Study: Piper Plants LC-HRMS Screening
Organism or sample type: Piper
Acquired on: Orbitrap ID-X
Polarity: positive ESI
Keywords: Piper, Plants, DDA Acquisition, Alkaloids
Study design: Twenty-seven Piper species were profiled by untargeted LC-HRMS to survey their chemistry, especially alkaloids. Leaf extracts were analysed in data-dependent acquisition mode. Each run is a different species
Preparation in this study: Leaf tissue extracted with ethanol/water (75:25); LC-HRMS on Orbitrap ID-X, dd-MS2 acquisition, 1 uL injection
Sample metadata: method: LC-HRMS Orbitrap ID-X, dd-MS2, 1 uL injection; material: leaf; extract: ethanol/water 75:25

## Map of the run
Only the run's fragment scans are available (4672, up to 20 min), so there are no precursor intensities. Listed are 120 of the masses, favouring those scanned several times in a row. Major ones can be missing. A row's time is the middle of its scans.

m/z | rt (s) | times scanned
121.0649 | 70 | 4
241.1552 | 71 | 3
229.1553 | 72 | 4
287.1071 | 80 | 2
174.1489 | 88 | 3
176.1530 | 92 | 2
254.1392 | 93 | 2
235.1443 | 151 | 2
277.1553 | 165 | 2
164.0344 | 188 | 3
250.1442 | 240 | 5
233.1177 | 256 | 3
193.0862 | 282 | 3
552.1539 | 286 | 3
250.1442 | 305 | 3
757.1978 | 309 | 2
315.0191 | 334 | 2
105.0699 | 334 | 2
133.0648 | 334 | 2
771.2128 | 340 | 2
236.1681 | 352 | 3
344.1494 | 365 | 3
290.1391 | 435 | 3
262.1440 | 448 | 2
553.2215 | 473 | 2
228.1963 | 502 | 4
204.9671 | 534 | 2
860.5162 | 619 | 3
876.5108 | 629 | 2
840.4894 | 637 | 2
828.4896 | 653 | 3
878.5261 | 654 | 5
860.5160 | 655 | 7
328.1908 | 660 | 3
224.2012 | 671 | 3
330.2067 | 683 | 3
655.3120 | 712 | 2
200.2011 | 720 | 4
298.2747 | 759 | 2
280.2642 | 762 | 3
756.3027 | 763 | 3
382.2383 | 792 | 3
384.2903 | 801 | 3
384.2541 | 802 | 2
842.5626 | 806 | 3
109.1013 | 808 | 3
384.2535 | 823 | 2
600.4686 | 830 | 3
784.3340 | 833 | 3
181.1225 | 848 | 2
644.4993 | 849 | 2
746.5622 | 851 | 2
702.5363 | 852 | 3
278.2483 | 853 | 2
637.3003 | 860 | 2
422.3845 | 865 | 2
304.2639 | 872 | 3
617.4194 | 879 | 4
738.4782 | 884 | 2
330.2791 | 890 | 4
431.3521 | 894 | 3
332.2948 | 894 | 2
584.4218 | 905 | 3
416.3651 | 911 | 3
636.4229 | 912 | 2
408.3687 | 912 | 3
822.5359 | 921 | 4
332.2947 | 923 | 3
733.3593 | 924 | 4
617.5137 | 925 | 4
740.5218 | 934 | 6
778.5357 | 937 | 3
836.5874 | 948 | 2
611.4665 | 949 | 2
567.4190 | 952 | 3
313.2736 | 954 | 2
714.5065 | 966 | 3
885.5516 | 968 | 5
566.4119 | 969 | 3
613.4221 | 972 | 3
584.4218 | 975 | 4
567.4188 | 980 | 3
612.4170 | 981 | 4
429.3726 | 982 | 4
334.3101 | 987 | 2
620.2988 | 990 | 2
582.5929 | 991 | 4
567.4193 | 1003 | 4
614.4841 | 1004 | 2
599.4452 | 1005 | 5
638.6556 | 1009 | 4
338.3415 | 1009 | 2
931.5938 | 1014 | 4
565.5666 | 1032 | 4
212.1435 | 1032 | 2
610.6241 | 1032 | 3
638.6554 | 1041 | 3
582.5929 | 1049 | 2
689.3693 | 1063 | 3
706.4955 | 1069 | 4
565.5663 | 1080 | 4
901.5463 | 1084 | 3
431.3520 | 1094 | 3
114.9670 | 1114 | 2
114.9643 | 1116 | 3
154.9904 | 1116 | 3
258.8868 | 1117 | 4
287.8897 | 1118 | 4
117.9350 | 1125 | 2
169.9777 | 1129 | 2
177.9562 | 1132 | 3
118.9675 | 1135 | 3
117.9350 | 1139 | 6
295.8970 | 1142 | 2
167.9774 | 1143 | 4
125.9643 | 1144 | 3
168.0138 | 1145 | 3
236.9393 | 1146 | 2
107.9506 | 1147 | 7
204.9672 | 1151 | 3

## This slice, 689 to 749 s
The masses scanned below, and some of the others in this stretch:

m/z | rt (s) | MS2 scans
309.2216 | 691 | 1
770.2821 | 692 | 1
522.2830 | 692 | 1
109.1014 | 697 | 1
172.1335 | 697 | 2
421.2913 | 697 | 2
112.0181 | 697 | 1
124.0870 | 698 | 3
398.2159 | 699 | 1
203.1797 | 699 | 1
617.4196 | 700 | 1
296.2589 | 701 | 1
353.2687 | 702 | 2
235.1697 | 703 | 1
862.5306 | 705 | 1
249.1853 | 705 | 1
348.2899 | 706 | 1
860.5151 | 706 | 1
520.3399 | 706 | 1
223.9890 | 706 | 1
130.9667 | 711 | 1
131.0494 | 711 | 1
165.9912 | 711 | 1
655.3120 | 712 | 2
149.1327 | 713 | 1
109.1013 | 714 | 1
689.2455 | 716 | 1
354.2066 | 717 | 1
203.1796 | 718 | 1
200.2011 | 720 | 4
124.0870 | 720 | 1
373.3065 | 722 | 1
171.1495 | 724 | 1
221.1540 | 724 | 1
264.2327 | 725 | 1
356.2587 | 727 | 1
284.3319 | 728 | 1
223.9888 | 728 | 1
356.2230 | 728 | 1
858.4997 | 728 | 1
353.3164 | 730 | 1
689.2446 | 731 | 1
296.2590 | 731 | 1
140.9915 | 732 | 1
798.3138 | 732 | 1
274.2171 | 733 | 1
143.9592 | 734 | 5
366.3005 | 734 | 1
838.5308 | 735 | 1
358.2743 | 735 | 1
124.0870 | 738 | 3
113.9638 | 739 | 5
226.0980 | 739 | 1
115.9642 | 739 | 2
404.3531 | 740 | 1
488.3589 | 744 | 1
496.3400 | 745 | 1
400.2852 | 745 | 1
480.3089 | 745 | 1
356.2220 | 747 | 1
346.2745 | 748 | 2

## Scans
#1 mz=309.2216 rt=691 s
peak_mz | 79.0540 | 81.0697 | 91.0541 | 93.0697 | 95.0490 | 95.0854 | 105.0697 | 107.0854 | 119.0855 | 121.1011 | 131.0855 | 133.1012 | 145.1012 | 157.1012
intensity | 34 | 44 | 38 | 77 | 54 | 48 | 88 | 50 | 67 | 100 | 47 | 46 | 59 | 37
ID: Ion formula C22H29O+; adduct and structure open.
Assigned peaks: m/z 79.0540 C6H7+; m/z 81.0697 C6H9+; m/z 91.0541 C7H7+; m/z 93.0697 C7H9+; m/z 95.0490 C6H7O+; m/z 95.0854 C7H11+; m/z 105.0697 C8H9+; m/z 107.0854 C8H11+; m/z 119.0855 C9H11+; m/z 121.1011 C9H13+; m/z 131.0855 C10H11+; m/z 133.1012 C10H13+; m/z 145.1012 C11H13+; m/z 157.1012 C12H13+

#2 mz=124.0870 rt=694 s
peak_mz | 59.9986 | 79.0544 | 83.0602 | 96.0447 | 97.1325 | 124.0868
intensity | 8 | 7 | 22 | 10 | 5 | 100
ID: Ion formula C6H10N3+; adduct and structure open.
Assigned peaks: m/z 83.0602 C4H7N2+ (C2H3N lost); m/z 124.0868 precursor

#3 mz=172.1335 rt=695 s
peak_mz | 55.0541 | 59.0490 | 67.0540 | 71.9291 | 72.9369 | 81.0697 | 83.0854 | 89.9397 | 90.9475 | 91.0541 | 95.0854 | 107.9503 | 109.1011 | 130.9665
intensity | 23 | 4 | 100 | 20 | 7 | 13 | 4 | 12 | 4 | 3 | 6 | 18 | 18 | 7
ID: Ion formula C9H18NO2+; adduct and structure open.
Assigned peaks: m/z 55.0541 C4H7+; m/z 67.0540 C5H7+; m/z 81.0697 C6H9+ (C3H9NO2 lost); m/z 95.0854 C7H11+ (C2H7NO2 lost); m/z 109.1011 C8H13+ (CH5NO2 lost)

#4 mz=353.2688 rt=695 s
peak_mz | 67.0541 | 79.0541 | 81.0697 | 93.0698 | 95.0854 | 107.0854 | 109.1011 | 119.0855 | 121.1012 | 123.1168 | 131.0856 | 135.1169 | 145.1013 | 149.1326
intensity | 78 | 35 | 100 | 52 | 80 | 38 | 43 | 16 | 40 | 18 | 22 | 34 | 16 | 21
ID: [M+H]+ of MG 18:3, C21H36O4.
Assigned peaks: m/z 67.0541 C5H7+; m/z 79.0541 C6H7+; m/z 81.0697 C6H9+; m/z 93.0698 C7H9+; m/z 95.0854 C7H11+; m/z 107.0854 C8H11+; m/z 109.1011 C8H13+; m/z 119.0855 C9H11+; m/z 121.1012 C9H13+; m/z 123.1168 C9H15+; m/z 131.0856 C10H11+; m/z 135.1169 C10H15+; m/z 145.1013 C11H13+; m/z 149.1326 C11H17+

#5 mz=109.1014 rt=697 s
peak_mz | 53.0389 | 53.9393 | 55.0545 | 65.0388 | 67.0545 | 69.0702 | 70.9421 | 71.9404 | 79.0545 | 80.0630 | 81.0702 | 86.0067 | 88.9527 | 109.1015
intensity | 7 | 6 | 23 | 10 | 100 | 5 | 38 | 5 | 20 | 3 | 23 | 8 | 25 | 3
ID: Ion formula C8H13+; adduct and structure open.
Assigned peaks: m/z 53.0389 C4H5+ (C4H8 lost); m/z 55.0545 C4H7+ (C4H6 lost); m/z 65.0388 C5H5+ (C3H8 lost); m/z 67.0545 C5H7+ (C3H6 lost); m/z 69.0702 C5H9+ (C3H4 lost); m/z 79.0545 C6H7+ (C2H6 lost); m/z 81.0702 C6H9+ (C2H4 lost); m/z 109.1015 precursor

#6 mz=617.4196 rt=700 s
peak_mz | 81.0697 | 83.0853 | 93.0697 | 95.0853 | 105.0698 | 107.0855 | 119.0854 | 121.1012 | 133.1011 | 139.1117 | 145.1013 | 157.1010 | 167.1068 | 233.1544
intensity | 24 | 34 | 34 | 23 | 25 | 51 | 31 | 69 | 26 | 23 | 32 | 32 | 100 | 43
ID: Likely formula C40H56O5 ([M+H]+, ion C40H57O5+).
Assigned peaks: m/z 81.0697 C6H9+; m/z 83.0853 C6H11+; m/z 93.0697 C7H9+; m/z 95.0853 C7H11+; m/z 105.0698 C8H9+; m/z 107.0855 C8H11+; m/z 119.0854 C9H11+; m/z 121.1012 C9H13+; m/z 133.1011 C10H13+; m/z 139.1117 C9H15O+; m/z 145.1013 C11H13+; m/z 157.1010 C12H13+; m/z 167.1068 C10H15O2+

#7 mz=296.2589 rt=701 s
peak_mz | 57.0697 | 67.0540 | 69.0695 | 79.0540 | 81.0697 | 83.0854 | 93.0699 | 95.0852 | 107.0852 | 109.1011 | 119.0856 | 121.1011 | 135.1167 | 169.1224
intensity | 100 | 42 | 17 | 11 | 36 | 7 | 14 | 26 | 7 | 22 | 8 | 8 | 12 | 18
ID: Ion formula C18H34NO2+; adduct and structure open.
Assigned peaks: m/z 57.0697 C4H9+; m/z 67.0540 C5H7+; m/z 69.0695 C5H9+; m/z 79.0540 C6H7+; m/z 81.0697 C6H9+; m/z 83.0854 C6H11+; m/z 93.0699 C7H9+; m/z 95.0852 C7H11+; m/z 107.0852 C8H11+; m/z 109.1011 C8H13+; m/z 119.0856 C9H11+; m/z 121.1011 C9H13+; m/z 135.1167 C10H15+; m/z 169.1224 C10H17O2+

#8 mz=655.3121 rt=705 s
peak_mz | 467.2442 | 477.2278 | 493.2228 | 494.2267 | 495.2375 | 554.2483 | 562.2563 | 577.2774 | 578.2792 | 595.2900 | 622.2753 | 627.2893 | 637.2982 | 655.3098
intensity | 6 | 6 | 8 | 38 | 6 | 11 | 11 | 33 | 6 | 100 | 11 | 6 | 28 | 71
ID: Formula C35H41F3N4O5 ([M+H]+), rings plus double bonds: 16. No structure assigned.
Assigned peaks: m/z 477.2278 C27H30FN4O3+; m/z 493.2228 C27H30FN4O4+; m/z 562.2563 C34H35F3NO3+ (CH7N3O2 lost); m/z 622.2753 C34H37F3N4O4+•; m/z 637.2982 C35H40F3N4O4+ (H2O lost); m/z 655.3098 precursor

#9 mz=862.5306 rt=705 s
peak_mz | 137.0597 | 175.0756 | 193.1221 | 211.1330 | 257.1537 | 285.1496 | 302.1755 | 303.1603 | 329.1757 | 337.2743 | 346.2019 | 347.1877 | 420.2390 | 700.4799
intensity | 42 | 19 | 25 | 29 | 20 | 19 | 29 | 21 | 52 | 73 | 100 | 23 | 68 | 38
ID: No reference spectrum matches. No formula scored well. By mass alone: 137.0597 C8H9O2+.

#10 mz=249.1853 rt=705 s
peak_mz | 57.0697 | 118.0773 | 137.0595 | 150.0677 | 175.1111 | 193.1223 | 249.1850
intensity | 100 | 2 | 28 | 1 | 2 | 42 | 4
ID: Ion formula C16H25O2+; adduct and structure open.
Assigned peaks: m/z 57.0697 C4H9+; m/z 137.0595 C8H9O2+; m/z 193.1223 C12H17O2+ (C4H8 lost); m/z 249.1850 precursor

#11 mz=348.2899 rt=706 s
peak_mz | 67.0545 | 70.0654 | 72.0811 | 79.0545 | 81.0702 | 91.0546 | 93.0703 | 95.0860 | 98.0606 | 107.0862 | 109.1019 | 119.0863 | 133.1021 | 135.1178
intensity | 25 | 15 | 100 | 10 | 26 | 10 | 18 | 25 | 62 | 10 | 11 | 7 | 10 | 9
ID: Ion formula C22H38NO2+; adduct and structure open.
Assigned peaks: m/z 67.0545 C5H7+; m/z 70.0654 C4H8N+; m/z 72.0811 C4H10N+; m/z 79.0545 C6H7+; m/z 81.0702 C6H9+; m/z 91.0546 C7H7+; m/z 93.0703 C7H9+; m/z 95.0860 C7H11+; m/z 98.0606 C5H8NO+; m/z 107.0862 C8H11+; m/z 109.1019 C8H13+; m/z 119.0863 C9H11+

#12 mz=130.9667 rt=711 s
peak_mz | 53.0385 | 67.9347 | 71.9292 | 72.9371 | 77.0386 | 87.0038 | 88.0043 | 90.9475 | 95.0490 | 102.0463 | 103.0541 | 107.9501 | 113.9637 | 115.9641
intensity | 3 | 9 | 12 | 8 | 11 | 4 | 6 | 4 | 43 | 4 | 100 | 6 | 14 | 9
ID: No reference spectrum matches. No formula scored well.

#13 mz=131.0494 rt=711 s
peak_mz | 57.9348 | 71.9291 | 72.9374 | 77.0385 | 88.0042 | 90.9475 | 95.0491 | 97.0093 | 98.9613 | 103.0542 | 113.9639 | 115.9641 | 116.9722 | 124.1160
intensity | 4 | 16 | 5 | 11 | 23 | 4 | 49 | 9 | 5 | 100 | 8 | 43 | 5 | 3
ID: Ion formula C9H7O+; adduct and structure open.

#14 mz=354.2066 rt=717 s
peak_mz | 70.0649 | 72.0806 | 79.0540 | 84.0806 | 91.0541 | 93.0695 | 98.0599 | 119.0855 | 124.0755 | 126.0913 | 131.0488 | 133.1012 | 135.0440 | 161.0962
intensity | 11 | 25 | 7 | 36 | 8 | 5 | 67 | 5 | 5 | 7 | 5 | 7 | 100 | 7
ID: Ion formula C22H28NO3+; adduct and structure open. Class: Benzodioxoles.
Assigned peaks: m/z 70.0649 C4H8N+; m/z 72.0806 C4H10N+; m/z 79.0540 C6H7+; m/z 84.0806 C5H10N+; m/z 91.0541 C7H7+; m/z 93.0695 C7H9+; m/z 98.0599 C5H8NO+; m/z 119.0855 C9H11+; m/z 124.0755 C7H10NO+; m/z 126.0913 C7H12NO+; m/z 131.0488 C9H7O+; m/z 133.1012 C10H13+; m/z 135.0440 C8H7O2+; m/z 161.0962 C11H13O+

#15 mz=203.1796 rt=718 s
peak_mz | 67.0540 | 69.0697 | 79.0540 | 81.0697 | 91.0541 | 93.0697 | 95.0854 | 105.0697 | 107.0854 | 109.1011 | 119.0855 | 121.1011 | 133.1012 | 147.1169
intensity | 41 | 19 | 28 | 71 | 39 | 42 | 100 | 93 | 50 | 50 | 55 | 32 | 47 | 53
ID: Ion formula C15H23+; adduct and structure open.
Assigned peaks: m/z 67.0540 C5H7+; m/z 69.0697 C5H9+; m/z 79.0540 C6H7+; m/z 81.0697 C6H9+; m/z 91.0541 C7H7+; m/z 93.0697 C7H9+; m/z 95.0854 C7H11+; m/z 105.0697 C8H9+ (C7H14 lost); m/z 107.0854 C8H11+ (C7H12 lost); m/z 109.1011 C8H13+ (C7H10 lost); m/z 119.0855 C9H11+ (C6H12 lost); m/z 121.1011 C9H13+ (C6H10 lost); m/z 133.1012 C10H13+ (C5H10 lost); m/z 147.1169 C11H15+ (C4H8 lost)

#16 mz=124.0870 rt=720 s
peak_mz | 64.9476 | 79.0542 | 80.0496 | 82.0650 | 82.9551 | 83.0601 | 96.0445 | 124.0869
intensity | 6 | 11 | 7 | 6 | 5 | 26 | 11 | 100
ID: Ion formula C6H10N3+; adduct and structure open.
Assigned peaks: m/z 80.0496 C5H6N+ (CH4N2 lost); m/z 82.0650 C5H8N+ (CH2N2 lost); m/z 83.0601 C4H7N2+ (C2H3N lost); m/z 124.0869 precursor

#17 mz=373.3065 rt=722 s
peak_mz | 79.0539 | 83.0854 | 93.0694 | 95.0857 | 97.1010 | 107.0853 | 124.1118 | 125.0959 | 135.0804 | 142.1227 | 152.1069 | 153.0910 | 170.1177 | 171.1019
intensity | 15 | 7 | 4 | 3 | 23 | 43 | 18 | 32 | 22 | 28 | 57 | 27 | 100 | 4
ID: Formula C20H40N2O4 ([M+H]+), rings plus double bonds: 2. No structure assigned.
Assigned peaks: m/z 79.0539 C6H7+; m/z 83.0854 C6H11+; m/z 97.1010 C7H13+; m/z 107.0853 C8H11+; m/z 124.1118 C8H14N+; m/z 125.0959 C8H13O+; m/z 135.0804 C9H11O+; m/z 142.1227 C8H16NO+; m/z 152.1069 C9H14NO+; m/z 153.0910 C9H13O2+; m/z 170.1177 C9H16NO2+

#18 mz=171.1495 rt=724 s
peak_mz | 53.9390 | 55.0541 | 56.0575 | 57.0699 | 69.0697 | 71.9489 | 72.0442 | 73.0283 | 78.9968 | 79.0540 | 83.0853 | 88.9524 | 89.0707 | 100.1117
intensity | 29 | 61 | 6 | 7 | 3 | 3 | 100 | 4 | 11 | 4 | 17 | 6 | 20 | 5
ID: Likely formula C9H18N2O ([M+H]+, ion C9H19N2O+).
Chance of each structure for C9H18N2O [M+H]+: 3-Cyclohexyl-1,1-dimethylurea, CN(C)C(=O)NC1CCCCC1 (19%); something else (81%)
Assigned peaks: m/z 55.0541 C4H7+; m/z 57.0699 C4H9+; m/z 72.0442 C3H6NO+ (C6H13N lost); m/z 83.0853 C6H11+ (C3H8N2O lost); m/z 89.0707 C3H9N2O+ (C6H10 lost); m/z 100.1117 C6H14N+ (C3H5NO lost)

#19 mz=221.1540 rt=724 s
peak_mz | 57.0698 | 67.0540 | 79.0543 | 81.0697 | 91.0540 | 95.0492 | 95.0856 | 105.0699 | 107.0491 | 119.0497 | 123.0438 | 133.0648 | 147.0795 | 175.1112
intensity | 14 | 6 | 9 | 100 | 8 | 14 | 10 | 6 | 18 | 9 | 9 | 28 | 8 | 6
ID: Likely formula C14H20O2 ([M+H]+, ion C14H21O2+).
Chance of each structure for C14H20O2 [M+H]+: 1-(2-ethoxyphenyl)-4-methylpentan-1-one, CCOc1ccccc1C(=O)CCC(C)C (21%); 1-(4-ethoxyphenyl)-4-methylpentan-1-one, CCOc1ccc(C(=O)CCC(C)C)cc1 (6%); something else (73%)
Assigned peaks: m/z 57.0698 C4H9+; m/z 67.0540 C5H7+; m/z 79.0543 C6H7+; m/z 81.0697 C6H9+; m/z 91.0540 C7H7+; m/z 95.0492 C6H7O+; m/z 95.0856 C7H11+; m/z 105.0699 C8H9+; m/z 107.0491 C7H7O+; m/z 119.0497 C8H7O+; m/z 123.0438 C7H7O2+ (C7H14 lost); m/z 133.0648 C9H9O+ (C5H12O lost); m/z 147.0795 C10H11O+ (C4H10O lost); m/z 175.1112 C12H15O+ (C2H6O lost)

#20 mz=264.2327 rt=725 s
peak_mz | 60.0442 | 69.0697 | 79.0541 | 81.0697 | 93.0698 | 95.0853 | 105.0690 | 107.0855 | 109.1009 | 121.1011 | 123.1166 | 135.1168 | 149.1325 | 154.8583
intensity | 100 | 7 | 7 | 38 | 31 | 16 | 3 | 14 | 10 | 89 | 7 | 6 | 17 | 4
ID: Ion formula C17H30NO+; adduct and structure open.
Chance of each structure for C17H29NO [M+H]+: CC(=O)NC1(C)CCC(C(C)=CC=CC(C)C)CC1 (16%); CC(=O)NC(C)(CCC=C(C)C)C1CC=C(C)CC1 (in silico) (6%); CC(=O)NC12CCCC(C)(CCC3C1CC3(C)C)C2 (4%); something else (74%)
Assigned peaks: m/z 60.0442 C2H6NO+; m/z 69.0697 C5H9+; m/z 79.0541 C6H7+; m/z 81.0697 C6H9+; m/z 93.0698 C7H9+; m/z 95.0853 C7H11+; m/z 107.0855 C8H11+; m/z 109.1009 C8H13+; m/z 121.1011 C9H13+; m/z 123.1166 C9H15+; m/z 135.1168 C10H15+; m/z 149.1325 C11H17+

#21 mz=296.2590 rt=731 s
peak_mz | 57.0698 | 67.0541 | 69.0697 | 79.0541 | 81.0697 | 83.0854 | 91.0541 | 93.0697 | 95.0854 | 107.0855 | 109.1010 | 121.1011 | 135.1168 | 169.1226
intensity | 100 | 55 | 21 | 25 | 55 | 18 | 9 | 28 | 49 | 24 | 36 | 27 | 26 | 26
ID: Ion formula C18H34NO2+; adduct and structure open.
Assigned peaks: m/z 57.0698 C4H9+; m/z 67.0541 C5H7+; m/z 69.0697 C5H9+; m/z 79.0541 C6H7+; m/z 81.0697 C6H9+; m/z 83.0854 C6H11+; m/z 91.0541 C7H7+; m/z 93.0697 C7H9+; m/z 95.0854 C7H11+; m/z 107.0855 C8H11+; m/z 109.1010 C8H13+; m/z 121.1011 C9H13+; m/z 135.1168 C10H15+; m/z 169.1226 C10H17O2+

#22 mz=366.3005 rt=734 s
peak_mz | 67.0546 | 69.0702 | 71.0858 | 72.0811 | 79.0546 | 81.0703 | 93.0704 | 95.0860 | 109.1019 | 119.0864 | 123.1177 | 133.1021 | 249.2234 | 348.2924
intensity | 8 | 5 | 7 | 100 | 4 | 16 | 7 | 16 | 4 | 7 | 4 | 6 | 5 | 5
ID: Likely formula C22H39NO3 ([M+H]+, ion C22H40NO3+).
Assigned peaks: m/z 67.0546 C5H7+; m/z 69.0702 C5H9+; m/z 71.0858 C5H11+; m/z 72.0811 C4H10N+; m/z 79.0546 C6H7+; m/z 81.0703 C6H9+; m/z 93.0704 C7H9+; m/z 95.0860 C7H11+; m/z 109.1019 C8H13+; m/z 119.0864 C9H11+

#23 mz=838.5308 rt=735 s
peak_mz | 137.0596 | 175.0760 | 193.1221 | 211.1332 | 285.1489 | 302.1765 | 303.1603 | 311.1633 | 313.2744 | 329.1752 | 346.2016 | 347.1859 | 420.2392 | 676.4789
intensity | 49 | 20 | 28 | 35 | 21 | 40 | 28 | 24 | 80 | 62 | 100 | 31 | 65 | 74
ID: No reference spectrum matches. No formula scored well. By mass alone: 137.0596 C8H9O2+.

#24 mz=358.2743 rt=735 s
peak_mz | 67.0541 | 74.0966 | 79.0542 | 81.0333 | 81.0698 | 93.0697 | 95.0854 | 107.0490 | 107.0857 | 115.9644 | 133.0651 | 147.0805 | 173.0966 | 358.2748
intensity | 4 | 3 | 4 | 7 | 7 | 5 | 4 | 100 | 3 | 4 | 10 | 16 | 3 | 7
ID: Tentative composition C23H36NO2+.
Assigned peaks: m/z 67.0541 C5H7+; m/z 81.0333 C5H5O+; m/z 81.0698 C6H9+; m/z 93.0697 C7H9+; m/z 107.0490 C7H7O+; m/z 133.0651 C9H9O+; m/z 147.0805 C10H11O+; m/z 358.2748 precursor

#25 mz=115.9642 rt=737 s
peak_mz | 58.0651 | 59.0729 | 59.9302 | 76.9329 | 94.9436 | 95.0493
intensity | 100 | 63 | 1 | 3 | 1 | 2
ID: Probably not a sample metabolite as such: nickel adduct ion, NiC2H4NO+. This scan alone may not settle the call.

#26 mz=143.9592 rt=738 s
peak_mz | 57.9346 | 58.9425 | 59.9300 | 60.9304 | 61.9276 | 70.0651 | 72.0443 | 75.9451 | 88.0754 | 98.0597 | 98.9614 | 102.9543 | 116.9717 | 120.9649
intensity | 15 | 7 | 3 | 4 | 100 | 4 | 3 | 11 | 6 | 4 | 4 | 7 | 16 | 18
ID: Reads as inorganic or metal-containing ion.

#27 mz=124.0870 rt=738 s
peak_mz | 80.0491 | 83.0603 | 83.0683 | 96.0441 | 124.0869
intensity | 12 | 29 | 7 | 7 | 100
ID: Ion formula C6H10N3+; adduct and structure open.
Assigned peaks: m/z 80.0491 C5H6N+ (CH4N2 lost); m/z 83.0603 C4H7N2+ (C2H3N lost); m/z 124.0869 precursor

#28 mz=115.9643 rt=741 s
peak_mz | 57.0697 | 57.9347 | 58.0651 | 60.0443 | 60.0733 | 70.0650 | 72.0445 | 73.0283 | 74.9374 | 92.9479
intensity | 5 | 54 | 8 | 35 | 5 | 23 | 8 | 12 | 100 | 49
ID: Probably not a sample metabolite as such: nickel adduct ion, NiC2H4NO+.

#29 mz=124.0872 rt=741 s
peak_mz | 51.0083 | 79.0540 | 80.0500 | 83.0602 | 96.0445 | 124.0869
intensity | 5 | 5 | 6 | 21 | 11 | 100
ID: Ion formula C6H10N3+; adduct and structure open.
Assigned peaks: m/z 80.0500 C5H6N+ (CH4N2 lost); m/z 83.0602 C4H7N2+ (C2H3N lost); m/z 124.0869 precursor

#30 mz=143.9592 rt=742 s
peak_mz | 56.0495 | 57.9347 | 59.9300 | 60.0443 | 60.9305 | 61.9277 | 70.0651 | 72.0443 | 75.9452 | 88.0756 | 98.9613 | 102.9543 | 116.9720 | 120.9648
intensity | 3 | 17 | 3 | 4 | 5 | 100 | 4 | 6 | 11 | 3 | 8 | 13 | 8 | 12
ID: Reads as inorganic or metal-containing ion.

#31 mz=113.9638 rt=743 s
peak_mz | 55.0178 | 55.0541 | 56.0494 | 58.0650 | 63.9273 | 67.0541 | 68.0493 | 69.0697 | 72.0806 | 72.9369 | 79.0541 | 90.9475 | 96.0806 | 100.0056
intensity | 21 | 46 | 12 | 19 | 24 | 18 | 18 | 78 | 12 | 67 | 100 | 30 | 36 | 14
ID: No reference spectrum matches. No formula scored well.

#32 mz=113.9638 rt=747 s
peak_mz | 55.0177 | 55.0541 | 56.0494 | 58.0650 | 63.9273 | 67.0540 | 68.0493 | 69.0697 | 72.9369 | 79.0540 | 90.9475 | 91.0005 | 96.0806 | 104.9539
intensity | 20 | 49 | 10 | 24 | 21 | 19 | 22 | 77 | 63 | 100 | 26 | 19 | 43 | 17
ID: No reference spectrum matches. No formula scored well.

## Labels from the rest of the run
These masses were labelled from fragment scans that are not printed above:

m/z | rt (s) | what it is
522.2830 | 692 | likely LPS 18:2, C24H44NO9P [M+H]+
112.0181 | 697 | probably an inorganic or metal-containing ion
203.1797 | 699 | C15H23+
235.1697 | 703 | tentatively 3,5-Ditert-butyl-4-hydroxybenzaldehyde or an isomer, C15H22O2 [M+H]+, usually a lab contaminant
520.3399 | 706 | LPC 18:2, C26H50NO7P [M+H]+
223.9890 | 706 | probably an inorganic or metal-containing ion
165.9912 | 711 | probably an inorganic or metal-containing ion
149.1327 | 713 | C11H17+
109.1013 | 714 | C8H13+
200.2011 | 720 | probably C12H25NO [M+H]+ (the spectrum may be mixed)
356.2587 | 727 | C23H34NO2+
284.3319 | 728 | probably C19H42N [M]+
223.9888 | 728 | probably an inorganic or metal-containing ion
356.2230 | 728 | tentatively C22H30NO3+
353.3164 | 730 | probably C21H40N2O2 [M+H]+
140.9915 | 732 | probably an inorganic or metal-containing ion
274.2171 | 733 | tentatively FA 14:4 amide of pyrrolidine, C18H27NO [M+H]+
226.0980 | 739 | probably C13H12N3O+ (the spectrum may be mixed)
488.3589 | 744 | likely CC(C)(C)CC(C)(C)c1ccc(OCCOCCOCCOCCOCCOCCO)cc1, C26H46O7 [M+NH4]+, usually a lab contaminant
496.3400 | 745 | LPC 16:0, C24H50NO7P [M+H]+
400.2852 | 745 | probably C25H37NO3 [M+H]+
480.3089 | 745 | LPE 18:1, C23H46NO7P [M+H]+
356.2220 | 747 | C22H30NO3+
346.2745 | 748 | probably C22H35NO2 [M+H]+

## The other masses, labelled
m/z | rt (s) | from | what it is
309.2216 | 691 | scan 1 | C22H29O+
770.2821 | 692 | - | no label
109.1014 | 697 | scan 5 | C8H13+
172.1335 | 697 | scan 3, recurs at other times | C9H18NO2+ (perhaps background, or a peak's tail)
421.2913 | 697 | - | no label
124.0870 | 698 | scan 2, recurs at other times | C6H10N3+ (perhaps background, or a peak's tail)
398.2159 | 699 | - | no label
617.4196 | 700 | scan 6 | probably C40H56O5 [M+H]+
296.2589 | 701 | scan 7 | C18H34NO2+
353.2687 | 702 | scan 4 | MG 18:3, C21H36O4 [M+H]+
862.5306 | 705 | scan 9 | no label
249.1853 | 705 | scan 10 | C16H25O2+
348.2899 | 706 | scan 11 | C22H38NO2+
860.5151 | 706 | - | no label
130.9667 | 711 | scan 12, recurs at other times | no label (perhaps background, or a peak's tail)
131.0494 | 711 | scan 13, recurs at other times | probably C9H7O+ (perhaps background, or a peak's tail)
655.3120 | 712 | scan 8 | probably C35H41F3N4O5 [M+H]+
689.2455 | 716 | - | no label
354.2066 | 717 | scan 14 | C22H28NO3+
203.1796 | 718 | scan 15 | C15H23+
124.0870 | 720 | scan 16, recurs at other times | C6H10N3+ (perhaps background, or a peak's tail)
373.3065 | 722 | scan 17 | probably C20H40N2O4 [M+H]+
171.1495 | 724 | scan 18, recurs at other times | probably C9H18N2O [M+H]+ (perhaps background, or a peak's tail)
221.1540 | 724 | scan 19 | probably C14H20O2 [M+H]+
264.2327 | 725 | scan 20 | C17H30NO+
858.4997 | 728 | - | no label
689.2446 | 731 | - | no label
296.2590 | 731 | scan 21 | C18H34NO2+
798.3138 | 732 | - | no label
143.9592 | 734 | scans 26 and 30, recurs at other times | probably an inorganic or metal-containing ion (perhaps background, or a peak's tail)
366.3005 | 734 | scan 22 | probably C22H39NO3 [M+H]+
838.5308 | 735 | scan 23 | no label
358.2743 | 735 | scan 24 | tentatively C23H36NO2+
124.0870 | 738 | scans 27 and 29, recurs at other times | C6H10N3+ (perhaps background, or a peak's tail)
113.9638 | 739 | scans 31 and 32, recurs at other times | no label (perhaps background, or a peak's tail)
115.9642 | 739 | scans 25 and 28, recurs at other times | probably a nickel adduct ion (perhaps background, or a peak's tail)
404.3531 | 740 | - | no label